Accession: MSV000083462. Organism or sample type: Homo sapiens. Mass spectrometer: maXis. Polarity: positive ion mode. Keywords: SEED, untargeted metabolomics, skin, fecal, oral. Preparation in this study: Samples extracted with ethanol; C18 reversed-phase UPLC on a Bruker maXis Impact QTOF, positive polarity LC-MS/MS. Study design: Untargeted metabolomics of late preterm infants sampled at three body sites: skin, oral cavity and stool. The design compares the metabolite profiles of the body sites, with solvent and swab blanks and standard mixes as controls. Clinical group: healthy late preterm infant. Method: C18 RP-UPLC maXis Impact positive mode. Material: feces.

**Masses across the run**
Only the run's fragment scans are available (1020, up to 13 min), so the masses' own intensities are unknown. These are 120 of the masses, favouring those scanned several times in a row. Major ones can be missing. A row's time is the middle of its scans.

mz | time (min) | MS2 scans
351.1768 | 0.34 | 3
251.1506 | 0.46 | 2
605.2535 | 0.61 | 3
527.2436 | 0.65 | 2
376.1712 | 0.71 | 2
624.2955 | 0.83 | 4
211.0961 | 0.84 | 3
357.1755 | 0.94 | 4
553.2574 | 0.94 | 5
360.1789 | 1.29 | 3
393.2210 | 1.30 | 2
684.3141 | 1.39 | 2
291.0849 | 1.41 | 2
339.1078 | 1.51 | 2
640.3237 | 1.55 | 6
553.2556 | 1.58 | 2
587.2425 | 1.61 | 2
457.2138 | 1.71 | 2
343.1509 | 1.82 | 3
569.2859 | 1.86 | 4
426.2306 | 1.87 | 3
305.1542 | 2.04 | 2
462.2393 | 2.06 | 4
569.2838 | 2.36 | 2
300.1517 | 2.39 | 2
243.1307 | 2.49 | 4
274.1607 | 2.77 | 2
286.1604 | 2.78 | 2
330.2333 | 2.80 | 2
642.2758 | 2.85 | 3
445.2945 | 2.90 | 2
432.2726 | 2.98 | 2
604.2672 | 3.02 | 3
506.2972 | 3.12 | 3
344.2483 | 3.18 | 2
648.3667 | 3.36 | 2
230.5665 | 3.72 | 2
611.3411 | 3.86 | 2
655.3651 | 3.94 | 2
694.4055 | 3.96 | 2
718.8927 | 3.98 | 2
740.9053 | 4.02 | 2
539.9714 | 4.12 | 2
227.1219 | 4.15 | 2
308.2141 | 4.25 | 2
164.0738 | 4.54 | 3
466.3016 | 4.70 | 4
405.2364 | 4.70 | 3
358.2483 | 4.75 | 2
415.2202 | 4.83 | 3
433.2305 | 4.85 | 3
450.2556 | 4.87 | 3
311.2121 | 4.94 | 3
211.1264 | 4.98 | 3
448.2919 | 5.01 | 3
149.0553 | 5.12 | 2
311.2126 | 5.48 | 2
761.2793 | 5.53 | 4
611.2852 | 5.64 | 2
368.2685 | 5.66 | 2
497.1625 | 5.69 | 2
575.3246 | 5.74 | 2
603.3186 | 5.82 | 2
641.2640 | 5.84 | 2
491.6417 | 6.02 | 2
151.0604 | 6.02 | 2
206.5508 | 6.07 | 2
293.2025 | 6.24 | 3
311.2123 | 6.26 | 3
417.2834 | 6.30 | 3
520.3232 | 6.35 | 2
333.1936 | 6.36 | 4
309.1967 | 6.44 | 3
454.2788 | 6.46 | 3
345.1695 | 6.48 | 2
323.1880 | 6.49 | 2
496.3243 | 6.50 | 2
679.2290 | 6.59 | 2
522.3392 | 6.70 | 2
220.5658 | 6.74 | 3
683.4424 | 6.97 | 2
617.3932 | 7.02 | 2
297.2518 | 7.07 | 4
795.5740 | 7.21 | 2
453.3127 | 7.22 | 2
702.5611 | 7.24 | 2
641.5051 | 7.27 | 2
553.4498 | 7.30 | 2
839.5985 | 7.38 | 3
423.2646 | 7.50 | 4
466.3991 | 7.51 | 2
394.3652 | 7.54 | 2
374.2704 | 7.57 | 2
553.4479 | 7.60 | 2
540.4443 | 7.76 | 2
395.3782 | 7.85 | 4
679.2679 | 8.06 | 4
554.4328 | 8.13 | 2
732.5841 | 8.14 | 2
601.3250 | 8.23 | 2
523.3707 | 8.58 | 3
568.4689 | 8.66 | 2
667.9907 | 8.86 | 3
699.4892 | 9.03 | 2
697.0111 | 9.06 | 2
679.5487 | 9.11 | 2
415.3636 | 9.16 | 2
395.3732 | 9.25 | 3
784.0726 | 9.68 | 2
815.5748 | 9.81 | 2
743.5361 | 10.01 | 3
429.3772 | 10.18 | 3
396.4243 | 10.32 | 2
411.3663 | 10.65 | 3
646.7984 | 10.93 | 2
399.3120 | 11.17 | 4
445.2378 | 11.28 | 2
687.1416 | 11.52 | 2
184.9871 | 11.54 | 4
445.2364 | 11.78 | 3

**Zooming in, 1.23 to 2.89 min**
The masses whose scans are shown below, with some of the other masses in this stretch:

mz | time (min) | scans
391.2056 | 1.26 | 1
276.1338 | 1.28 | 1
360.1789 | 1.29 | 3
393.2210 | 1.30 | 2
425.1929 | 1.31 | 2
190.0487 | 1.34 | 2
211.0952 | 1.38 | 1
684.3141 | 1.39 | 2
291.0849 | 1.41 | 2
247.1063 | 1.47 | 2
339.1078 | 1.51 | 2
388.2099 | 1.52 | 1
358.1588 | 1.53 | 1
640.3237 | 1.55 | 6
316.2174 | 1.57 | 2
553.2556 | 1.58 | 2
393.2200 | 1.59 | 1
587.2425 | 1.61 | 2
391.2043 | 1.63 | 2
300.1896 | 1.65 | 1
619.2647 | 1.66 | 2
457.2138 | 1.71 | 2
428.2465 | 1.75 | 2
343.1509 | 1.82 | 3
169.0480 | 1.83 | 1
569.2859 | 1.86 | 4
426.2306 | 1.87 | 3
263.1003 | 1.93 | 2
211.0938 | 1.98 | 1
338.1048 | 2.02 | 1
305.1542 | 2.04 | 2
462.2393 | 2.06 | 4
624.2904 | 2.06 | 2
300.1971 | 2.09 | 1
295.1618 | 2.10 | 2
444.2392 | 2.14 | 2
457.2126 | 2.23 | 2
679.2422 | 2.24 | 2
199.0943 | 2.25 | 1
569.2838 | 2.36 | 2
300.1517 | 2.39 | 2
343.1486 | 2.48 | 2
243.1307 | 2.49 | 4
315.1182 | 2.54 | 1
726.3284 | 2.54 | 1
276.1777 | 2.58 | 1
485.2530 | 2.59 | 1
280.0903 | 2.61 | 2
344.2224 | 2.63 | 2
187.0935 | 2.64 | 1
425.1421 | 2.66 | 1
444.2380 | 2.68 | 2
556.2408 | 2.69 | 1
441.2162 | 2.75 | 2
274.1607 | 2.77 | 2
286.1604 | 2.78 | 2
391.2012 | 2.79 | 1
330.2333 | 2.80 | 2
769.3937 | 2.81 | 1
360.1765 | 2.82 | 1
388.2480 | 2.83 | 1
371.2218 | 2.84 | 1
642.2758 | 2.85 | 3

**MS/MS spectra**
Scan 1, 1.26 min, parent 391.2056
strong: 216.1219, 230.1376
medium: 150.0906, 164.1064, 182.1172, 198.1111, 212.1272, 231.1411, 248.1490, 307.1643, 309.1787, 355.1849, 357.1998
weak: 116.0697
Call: Ion C17H31N2O8+, likely [M+H]+ of C17H30N2O8; structure open. Class: Carboxylic acids and derivatives.
Possible structures for C17H30N2O8 [M+H]+ (probability): 0.12 CC(C)CC(NCC(=O)C(O)C(O)C(O)CO)C(=O)N1CCCC1C(=O)O (in silico); 0.04 CCC(C)C(NCC(=O)C(O)C(O)C(O)CO)C(=O)N1CCCC1C(=O)O (in silico); 0.84 something else
Peak assignments: 116.0697 = C5H10NO2+; 150.0906 = C9H12NO+; 164.1064 = C10H14NO+; 182.1172 = C10H16NO2+; 198.1111 = C10H16NO3+; 212.1272 = C11H18NO3+; 216.1219 = C10H18NO4+; 230.1376 = C11H20NO4+; 248.1490 = C11H22NO5+; 307.1643 = C16H23N2O4+; 355.1849 = C17H27N2O6+ loss of 2 H2O

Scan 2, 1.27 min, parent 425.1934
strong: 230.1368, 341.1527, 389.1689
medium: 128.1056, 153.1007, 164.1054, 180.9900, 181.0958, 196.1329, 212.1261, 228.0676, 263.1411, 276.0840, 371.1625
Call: Ion C17H33N2O8S+, likely [M+H]+ of C17H32N2O8S; structure open. Class: Carboxylic acids and derivatives.
Possible structures for C17H32N2O8S [M+H]+ (probability): 0.09 CSCCC(NC(=O)C(CC(C)C)NCC(=O)C(O)C(O)C(O)CO)C(=O)O (in silico); 0.03 CCC(C)C(NCC(=O)C(O)C(O)C(O)CO)C(=O)NC(CCSC)C(=O)O (in silico); 0.88 something else
Peak assignments: 128.1056 = C7H14NO+; 153.1007 = C8H13N2O+; 181.0958 = C9H13N2O2+; 196.1329 = C11H18NO2+; 212.1261 = C11H18NO3+; 230.1368 = C11H20NO4+; 341.1527 = C16H25N2O4S+; 371.1625 = C17H27N2O5S+ loss of 3 H2O

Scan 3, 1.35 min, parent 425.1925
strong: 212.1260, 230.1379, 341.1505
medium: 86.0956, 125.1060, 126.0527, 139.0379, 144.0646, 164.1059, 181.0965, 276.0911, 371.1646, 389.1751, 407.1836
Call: Ion C17H33N2O8S+, likely [M+H]+ of C17H32N2O8S; structure open. Class: Carboxylic acids and derivatives.
Possible structures for C17H32N2O8S [M+H]+ (probability): 0.09 CSCCC(NC(=O)C(CC(C)C)NCC(=O)C(O)C(O)C(O)CO)C(=O)O (in silico); 0.03 CCC(C)C(NCC(=O)C(O)C(O)C(O)CO)C(=O)NC(CCSC)C(=O)O (in silico); 0.88 something else
Peak assignments: 86.0956 = C5H12N+; 125.1060 = C7H13N2+; 139.0379 = C7H7O3+; 144.0646 = C6H10NO3+; 164.1059 = C10H14NO+; 181.0965 = C9H13N2O2+; 230.1379 = C11H20NO4+; 276.0911 = C11H18NO5S+; 371.1646 = C17H27N2O5S+ loss of 3 H2O; 389.1751 = C17H29N2O6S+ loss of 2 H2O; 407.1836 = C17H31N2O7S+ loss of H2O

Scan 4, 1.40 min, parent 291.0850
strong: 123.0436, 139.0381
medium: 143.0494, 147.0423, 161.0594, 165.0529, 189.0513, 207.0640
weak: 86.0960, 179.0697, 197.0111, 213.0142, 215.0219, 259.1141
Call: Neutral formula C15H14O6 ([M+H]+); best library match epicatechin, SMILES Oc1cc(O)c2c(c1)OC(c1ccc(O)c(O)c1)C(O)C2. The spectrum does not separate it from 3`,4,4`,5,7-Pentahydroxyflavan (Oc1cc(O)c2c(c1)OC(c1ccc(O)c(O)c1)CC2O). (Phenylpropanoids and polyketides / Flavonoids).
Peak assignments: 123.0436 = C7H7O2+; 139.0381 = C7H7O3+; 143.0494 = C10H7O+; 161.0594 = C10H9O2+; 179.0697 = C10H11O3+; 207.0640 = C11H11O4+ loss of C4H4O2

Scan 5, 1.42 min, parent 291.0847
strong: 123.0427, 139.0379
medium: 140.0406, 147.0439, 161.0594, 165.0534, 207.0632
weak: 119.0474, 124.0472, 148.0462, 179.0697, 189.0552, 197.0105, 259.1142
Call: Neutral formula C15H14O6 ([M+H]+); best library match epicatechin, SMILES Oc1cc(O)c2c(c1)OC(c1ccc(O)c(O)c1)C(O)C2. The isomer 3`,4,4`,5,7-Pentahydroxyflavan (Oc1cc(O)c2c(c1)OC(c1ccc(O)c(O)c1)CC2O) fits about as well.
Peak assignments: 123.0427 = C7H7O2+; 139.0379 = C7H7O3+; 147.0439 = C9H7O2+; 161.0594 = C10H9O2+; 165.0534 = C9H9O3+; 179.0697 = C10H11O3+; 189.0552 = C11H9O3+; 207.0632 = C11H11O4+ loss of C4H4O2

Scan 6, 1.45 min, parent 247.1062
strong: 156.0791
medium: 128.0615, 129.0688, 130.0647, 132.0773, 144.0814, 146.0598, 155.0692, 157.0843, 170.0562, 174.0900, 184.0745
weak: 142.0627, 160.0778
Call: Ion C13H15N2O3+, likely [M+H]+ of C13H14N2O3; structure open.
Possible structures for C13H14N2O3 [M+H]+ (probability): 0.38 O=C(O)C1Cc2c([nH]c3ccccc23)C(CO)N1; 0.04 3-(2-acetyl-1H-indol-3-yl)-2-aminopropanoic acid, CC(=O)c1[nH]c2ccccc2c1CC(N)C(=O)O; 0.03 3-(3-acetylindol-3-yl)-2-aminopropanoic acid, CC(=O)C1(CC(N)C(=O)O)C=Nc2ccccc21; 0.55 something else
Peak assignments: 129.0688 = C10H9+; 130.0647 = C9H8N+; 144.0814 = C10H10N+; 146.0598 = C9H8NO+; 155.0692 = C8H11O3+ loss of C5H4N2; 160.0778 = C10H10NO+ loss of C3H5NO2; 174.0900 = C11H12NO+ loss of C2H3NO2

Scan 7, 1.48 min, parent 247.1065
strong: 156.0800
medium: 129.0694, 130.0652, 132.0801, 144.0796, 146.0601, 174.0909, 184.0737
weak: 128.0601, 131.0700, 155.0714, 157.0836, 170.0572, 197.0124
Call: Ion C13H15N2O3+, likely [M+H]+ of C13H14N2O3; structure open.
Possible structures for C13H14N2O3 [M+H]+ (probability): 0.38 O=C(O)C1Cc2c([nH]c3ccccc23)C(CO)N1; 0.04 3-(2-acetyl-1H-indol-3-yl)-2-aminopropanoic acid, CC(=O)c1[nH]c2ccccc2c1CC(N)C(=O)O; 0.03 3-(3-acetylindol-3-yl)-2-aminopropanoic acid, CC(=O)C1(CC(N)C(=O)O)C=Nc2ccccc21; 0.55 something else
Peak assignments: 129.0694 = C10H9+; 130.0652 = C9H8N+; 132.0801 = C9H10N+; 144.0796 = C10H10N+; 146.0601 = C9H8NO+; 155.0714 = C8H11O3+ loss of C5H4N2; 156.0800 = C11H10N+ loss of C2H5NO3; 174.0909 = C11H12NO+ loss of C2H3NO2

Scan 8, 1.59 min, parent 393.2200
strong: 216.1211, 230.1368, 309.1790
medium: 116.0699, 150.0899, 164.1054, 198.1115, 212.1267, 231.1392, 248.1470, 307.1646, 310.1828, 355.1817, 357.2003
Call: Ion C17H33N2O8+, likely [M+H]+ of C17H32N2O8; structure open.
Peak assignments: 116.0699 = C5H10NO2+; 150.0899 = C9H12NO+; 198.1115 = C10H16NO3+; 212.1267 = C11H18NO3+; 216.1211 = C10H18NO4+; 230.1368 = C11H20NO4+; 248.1470 = C11H22NO5+; 307.1646 = C16H23N2O4+; 357.2003 = C17H29N2O6+ loss of 2 H2O

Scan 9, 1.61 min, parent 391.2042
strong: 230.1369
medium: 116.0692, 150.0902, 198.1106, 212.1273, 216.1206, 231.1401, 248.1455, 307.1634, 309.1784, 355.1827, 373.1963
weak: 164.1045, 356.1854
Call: Ion C17H31N2O8+, likely [M+H]+ of C17H30N2O8; structure open. Class: Carboxylic acids and derivatives.
Possible structures for C17H30N2O8 [M+H]+ (probability): 0.12 CC(C)CC(NCC(=O)C(O)C(O)C(O)CO)C(=O)N1CCCC1C(=O)O (in silico); 0.04 CCC(C)C(NCC(=O)C(O)C(O)C(O)CO)C(=O)N1CCCC1C(=O)O (in silico); 0.84 something else
Peak assignments: 116.0692 = C5H10NO2+; 150.0902 = C9H12NO+; 198.1106 = C10H16NO3+; 212.1273 = C11H18NO3+; 230.1369 = C11H20NO4+; 373.1963 = C17H29N2O7+ loss of H2O

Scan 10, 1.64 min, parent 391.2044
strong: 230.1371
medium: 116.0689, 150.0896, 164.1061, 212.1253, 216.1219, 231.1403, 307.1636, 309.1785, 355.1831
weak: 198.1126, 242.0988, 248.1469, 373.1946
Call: Ion C17H31N2O8+, likely [M+H]+ of C17H30N2O8; structure open. Class: Carboxylic acids and derivatives.
Possible structures for C17H30N2O8 [M+H]+ (probability): 0.12 CC(C)CC(NCC(=O)C(O)C(O)C(O)CO)C(=O)N1CCCC1C(=O)O (in silico); 0.04 CCC(C)C(NCC(=O)C(O)C(O)C(O)CO)C(=O)N1CCCC1C(=O)O (in silico); 0.84 something else
Peak assignments: 116.0689 = C5H10NO2+; 164.1061 = C10H14NO+; 198.1126 = C10H16NO3+; 216.1219 = C10H18NO4+; 230.1371 = C11H20NO4+; 248.1469 = C11H22NO5+; 307.1636 = C16H23N2O4+; 355.1831 = C17H27N2O6+ loss of 2 H2O; 373.1946 = C17H29N2O7+ loss of H2O

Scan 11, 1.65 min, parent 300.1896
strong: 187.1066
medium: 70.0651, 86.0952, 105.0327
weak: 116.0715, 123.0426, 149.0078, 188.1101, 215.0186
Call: Ion C14H26N3O4+, likely [M+H]+ of C14H25N3O4; structure open.
Peak assignments: 70.0651 = C4H8N+; 86.0952 = C5H12N+; 105.0327 = C7H5O+; 116.0715 = C5H10NO2+; 187.1066 = C8H15N2O3+

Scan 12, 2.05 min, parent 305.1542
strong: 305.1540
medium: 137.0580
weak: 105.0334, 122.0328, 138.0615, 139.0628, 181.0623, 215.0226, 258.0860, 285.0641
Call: Likely Hexaethylene glycol, OCCOCCOCCOCCOCCOCCO (C12H26O7, [M+Na]+). Another ion of the same compound would help confirm this.
Peak assignments: 105.0334 = C7H5O+

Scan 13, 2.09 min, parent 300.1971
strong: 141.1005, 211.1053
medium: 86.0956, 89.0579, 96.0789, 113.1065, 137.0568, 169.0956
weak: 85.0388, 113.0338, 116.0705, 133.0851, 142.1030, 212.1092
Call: Appears at about the same time as scan 12, and together they fit one molecule, C12H26O7, as [M+Na]+ there and [M+NH4]+ here. Going by this scan only: By mass alone: 113.1065 C6H13N2+, 86.0956 C5H12N+, 85.0388 C3H5N2O+.

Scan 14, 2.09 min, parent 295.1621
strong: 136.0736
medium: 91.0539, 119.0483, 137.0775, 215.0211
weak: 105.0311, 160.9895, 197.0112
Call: H-Tyr-Leu-OH, CC(C)CC(NC(=O)C(N)Cc1ccc(O)cc1)C(=O)O or a close isomer (C15H22N2O4, [M+H]+). Class: Carboxylic acids and derivatives.
Possible structures for C15H22N2O4 [M+H]+ (probability): 0.40 H-Tyr-Leu-OH, CC(C)CC(NC(=O)C(N)Cc1ccc(O)cc1)C(=O)O; 0.09 H-Tyr-Ile-OH, CCC(C)C(NC(=O)C(N)Cc1ccc(O)cc1)C(=O)O; 0.51 something else
Peak assignments: 91.0539 = C7H7+; 105.0311 = C2H5N2O3+; 119.0483 = C8H7O+

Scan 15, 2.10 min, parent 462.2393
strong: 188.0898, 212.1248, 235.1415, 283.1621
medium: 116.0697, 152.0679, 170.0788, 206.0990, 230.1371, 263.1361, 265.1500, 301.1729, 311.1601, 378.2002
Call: Best ion formula, uncertain: C20H36N3O9+. This scan alone may not settle the call.
Peak assignments: 116.0697 = C5H10NO2+; 152.0679 = C3H10N3O4+; 170.0788 = C3H12N3O5+; 206.0990 = C15H12N+; 212.1248 = C6H18N3O5+; 230.1371 = C11H20NO4+; 301.1729 = C14H25N2O5+; 311.1601 = C15H23N2O5+

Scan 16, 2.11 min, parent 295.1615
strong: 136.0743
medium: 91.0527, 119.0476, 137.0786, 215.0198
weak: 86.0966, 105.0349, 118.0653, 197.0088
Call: H-Tyr-Leu-OH, CC(C)CC(NC(=O)C(N)Cc1ccc(O)cc1)C(=O)O or a close isomer (C15H22N2O4, [M+H]+).
Possible structures for C15H22N2O4 [M+H]+ (probability): 0.40 H-Tyr-Leu-OH, CC(C)CC(NC(=O)C(N)Cc1ccc(O)cc1)C(=O)O; 0.09 H-Tyr-Ile-OH, CCC(C)C(NC(=O)C(N)Cc1ccc(O)cc1)C(=O)O; 0.51 something else
Peak assignments: 91.0527 = C7H7+; 119.0476 = C8H7O+; 136.0743 = C8H10NO+

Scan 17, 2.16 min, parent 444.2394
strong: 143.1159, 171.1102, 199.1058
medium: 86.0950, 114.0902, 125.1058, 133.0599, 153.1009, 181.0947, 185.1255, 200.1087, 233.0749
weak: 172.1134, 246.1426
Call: Ion C19H34N5O7+, likely [M+H]+ of C19H33N5O7; structure open.
Peak assignments: 86.0950 = C5H12N+; 125.1058 = C7H13N2+; 133.0599 = C4H9N2O3+; 181.0947 = C4H13N4O4+; 233.0749 = C8H13N2O6+; 246.1426 = C10H20N3O4+

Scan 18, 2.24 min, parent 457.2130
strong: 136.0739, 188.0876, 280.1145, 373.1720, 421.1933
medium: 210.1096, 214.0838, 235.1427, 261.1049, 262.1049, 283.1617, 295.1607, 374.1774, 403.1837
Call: Best ion formula, uncertain: C21H33N2O9+. This scan alone may not settle the call.
Peak assignments: 235.1427 = C13H19N2O2+; 421.1933 = C21H29N2O7+ loss of 2 H2O

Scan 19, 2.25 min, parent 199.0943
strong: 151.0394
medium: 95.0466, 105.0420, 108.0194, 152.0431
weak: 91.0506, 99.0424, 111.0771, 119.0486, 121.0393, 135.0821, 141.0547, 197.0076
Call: Ion C10H15O4+, likely [M+H]+ of C10H14O4; structure open.
Peak assignments: 99.0424 = C5H7O2+; 119.0486 = C8H7O+; 135.0821 = C9H11O+ loss of CH2O2 + H2O; 141.0547 = C7H9O3+ loss of C3H6O; 151.0394 = C8H7O3+

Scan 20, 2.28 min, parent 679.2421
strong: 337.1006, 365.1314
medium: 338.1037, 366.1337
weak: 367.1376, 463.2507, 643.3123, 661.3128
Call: Formula candidates: C29H43O18+, score 0.25; C36H39O13+, score 0.12.

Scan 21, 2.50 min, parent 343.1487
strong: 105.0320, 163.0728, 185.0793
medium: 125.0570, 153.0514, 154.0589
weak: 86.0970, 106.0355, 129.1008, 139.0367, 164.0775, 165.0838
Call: Formula candidates: C13H24N2NaO7+, score 0.11.

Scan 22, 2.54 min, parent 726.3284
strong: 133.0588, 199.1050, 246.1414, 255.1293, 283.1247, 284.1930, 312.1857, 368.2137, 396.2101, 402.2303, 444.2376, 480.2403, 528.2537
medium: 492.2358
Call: Not annotated.

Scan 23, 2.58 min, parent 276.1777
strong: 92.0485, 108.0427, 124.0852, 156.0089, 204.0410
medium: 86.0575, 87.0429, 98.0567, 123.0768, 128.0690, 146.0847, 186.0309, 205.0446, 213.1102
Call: By mass alone: 87.0429 C4H7O2+.

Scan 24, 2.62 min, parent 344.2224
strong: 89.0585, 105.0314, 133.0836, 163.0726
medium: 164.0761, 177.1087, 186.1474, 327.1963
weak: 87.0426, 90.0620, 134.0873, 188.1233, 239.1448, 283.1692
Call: Best ion formula, uncertain: C18H34NO3S+. Another ion of the same compound would help confirm this. Much of the strong signal is not assigned to this ion.

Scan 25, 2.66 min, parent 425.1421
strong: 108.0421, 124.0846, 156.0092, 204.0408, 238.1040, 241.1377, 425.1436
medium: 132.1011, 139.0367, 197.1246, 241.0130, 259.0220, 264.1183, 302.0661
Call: No confident match or formula.

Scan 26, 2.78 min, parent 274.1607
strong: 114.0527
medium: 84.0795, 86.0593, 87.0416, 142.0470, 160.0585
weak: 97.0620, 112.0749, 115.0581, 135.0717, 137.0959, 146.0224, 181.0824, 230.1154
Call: By mass alone: 86.0593 C4H8NO+, 84.0795 C5H10N+.

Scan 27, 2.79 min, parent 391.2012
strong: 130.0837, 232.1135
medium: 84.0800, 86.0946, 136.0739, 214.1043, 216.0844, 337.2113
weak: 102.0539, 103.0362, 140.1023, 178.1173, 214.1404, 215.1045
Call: By mass alone: 102.0539 C4H8NO2+, 84.0800 C5H10N+. Often a marker: 84.0800 (lysine or pipecolate immonium); isomers are possible.

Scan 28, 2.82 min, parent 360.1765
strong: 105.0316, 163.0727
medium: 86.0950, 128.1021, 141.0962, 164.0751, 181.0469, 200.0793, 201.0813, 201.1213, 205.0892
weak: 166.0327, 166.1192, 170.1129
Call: Best ion formula, uncertain: C20H26NO5+. This scan alone may not settle the call. Much of the strong signal is not assigned to this ion.

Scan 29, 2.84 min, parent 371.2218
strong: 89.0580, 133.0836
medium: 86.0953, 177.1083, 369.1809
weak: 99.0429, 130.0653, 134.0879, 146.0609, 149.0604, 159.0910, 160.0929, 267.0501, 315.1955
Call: By mass alone: 89.0580 C4H9O2+, 86.0953 C5H12N+. Often a marker: 89.0580 (polyethylene glycol unit); isomers are possible.

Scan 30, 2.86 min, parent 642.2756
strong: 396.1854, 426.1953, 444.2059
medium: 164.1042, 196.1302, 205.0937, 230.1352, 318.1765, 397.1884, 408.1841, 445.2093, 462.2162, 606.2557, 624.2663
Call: Losses from the precursor: H2O to 624.2663, 2 H2O to 606.2557, C6H12O6 to 462.2162.

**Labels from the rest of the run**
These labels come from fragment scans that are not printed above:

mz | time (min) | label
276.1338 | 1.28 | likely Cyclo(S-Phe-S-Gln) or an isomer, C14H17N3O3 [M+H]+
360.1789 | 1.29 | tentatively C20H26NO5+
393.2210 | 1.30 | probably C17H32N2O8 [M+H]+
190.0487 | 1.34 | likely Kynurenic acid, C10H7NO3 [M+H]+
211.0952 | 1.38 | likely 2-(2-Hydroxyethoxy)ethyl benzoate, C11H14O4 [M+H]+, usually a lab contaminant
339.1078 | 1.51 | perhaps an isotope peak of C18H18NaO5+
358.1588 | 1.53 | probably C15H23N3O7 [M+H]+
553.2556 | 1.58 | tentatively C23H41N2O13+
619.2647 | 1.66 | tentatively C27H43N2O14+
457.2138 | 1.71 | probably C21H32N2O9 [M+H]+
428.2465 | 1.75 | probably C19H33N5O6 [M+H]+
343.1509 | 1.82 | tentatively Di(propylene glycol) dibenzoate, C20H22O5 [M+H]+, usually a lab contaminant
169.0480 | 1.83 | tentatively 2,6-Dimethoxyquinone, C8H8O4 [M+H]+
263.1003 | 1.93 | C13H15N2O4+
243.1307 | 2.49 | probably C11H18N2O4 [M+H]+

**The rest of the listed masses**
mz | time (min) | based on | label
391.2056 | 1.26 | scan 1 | probably C17H30N2O8 [M+H]+
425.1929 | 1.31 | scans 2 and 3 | probably C17H32N2O8S [M+H]+
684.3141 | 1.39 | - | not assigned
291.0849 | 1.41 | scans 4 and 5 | putatively epicatechin or an isomer, C15H14O6 [M+H]+
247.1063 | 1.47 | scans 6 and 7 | probably C13H14N2O3 [M+H]+
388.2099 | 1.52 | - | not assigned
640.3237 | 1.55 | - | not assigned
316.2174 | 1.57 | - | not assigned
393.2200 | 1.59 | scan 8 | probably C17H32N2O8 [M+H]+
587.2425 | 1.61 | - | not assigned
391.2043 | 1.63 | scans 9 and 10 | probably C17H30N2O8 [M+H]+
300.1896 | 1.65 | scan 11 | probably C14H25N3O4 [M+H]+
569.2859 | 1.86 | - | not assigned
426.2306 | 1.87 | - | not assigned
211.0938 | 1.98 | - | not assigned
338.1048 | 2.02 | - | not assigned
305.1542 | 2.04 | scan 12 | likely Hexaethylene glycol, C12H26O7 [M+Na]+, usually a lab contaminant
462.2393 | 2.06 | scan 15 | tentatively C20H36N3O9+
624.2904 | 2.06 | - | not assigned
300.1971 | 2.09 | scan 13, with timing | probably [M+NH4]+ of the molecule that gives 305.1542 (likely Hexaethylene glycol), usually a lab contaminant
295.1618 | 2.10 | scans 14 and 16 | H-Tyr-Leu-OH or an isomer, C15H22N2O4 [M+H]+
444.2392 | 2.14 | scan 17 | probably C19H33N5O7 [M+H]+
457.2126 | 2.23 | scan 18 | tentatively C21H33N2O9+
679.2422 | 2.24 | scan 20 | not assigned
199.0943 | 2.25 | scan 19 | probably C10H14O4 [M+H]+
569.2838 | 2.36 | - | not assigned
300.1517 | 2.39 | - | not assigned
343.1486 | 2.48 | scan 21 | not assigned
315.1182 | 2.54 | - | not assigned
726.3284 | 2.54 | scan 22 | not assigned
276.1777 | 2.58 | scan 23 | not assigned
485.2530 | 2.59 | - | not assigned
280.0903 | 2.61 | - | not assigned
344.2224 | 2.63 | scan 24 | tentatively C18H34NO3S+ (the spectrum may be mixed)
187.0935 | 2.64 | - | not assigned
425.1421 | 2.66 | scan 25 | not assigned
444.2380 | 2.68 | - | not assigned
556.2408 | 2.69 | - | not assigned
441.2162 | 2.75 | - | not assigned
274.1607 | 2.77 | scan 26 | not assigned
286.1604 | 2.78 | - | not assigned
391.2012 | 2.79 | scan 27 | not assigned
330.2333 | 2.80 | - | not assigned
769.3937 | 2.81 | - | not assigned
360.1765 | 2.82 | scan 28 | tentatively C20H26NO5+ (the spectrum may be mixed)
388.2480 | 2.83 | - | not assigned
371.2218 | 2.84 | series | probably an ethoxylated polymer, in a series 44.026 Da apart in neutral mass
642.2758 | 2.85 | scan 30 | not assigned

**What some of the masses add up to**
- At 2.04 min, 2 masses probably come from one molecule, likely Hexaethylene glycol (C12H26O7), usually a lab contaminant: 305.1542 [M+Na]+ and 300.1971 [M+NH4]+.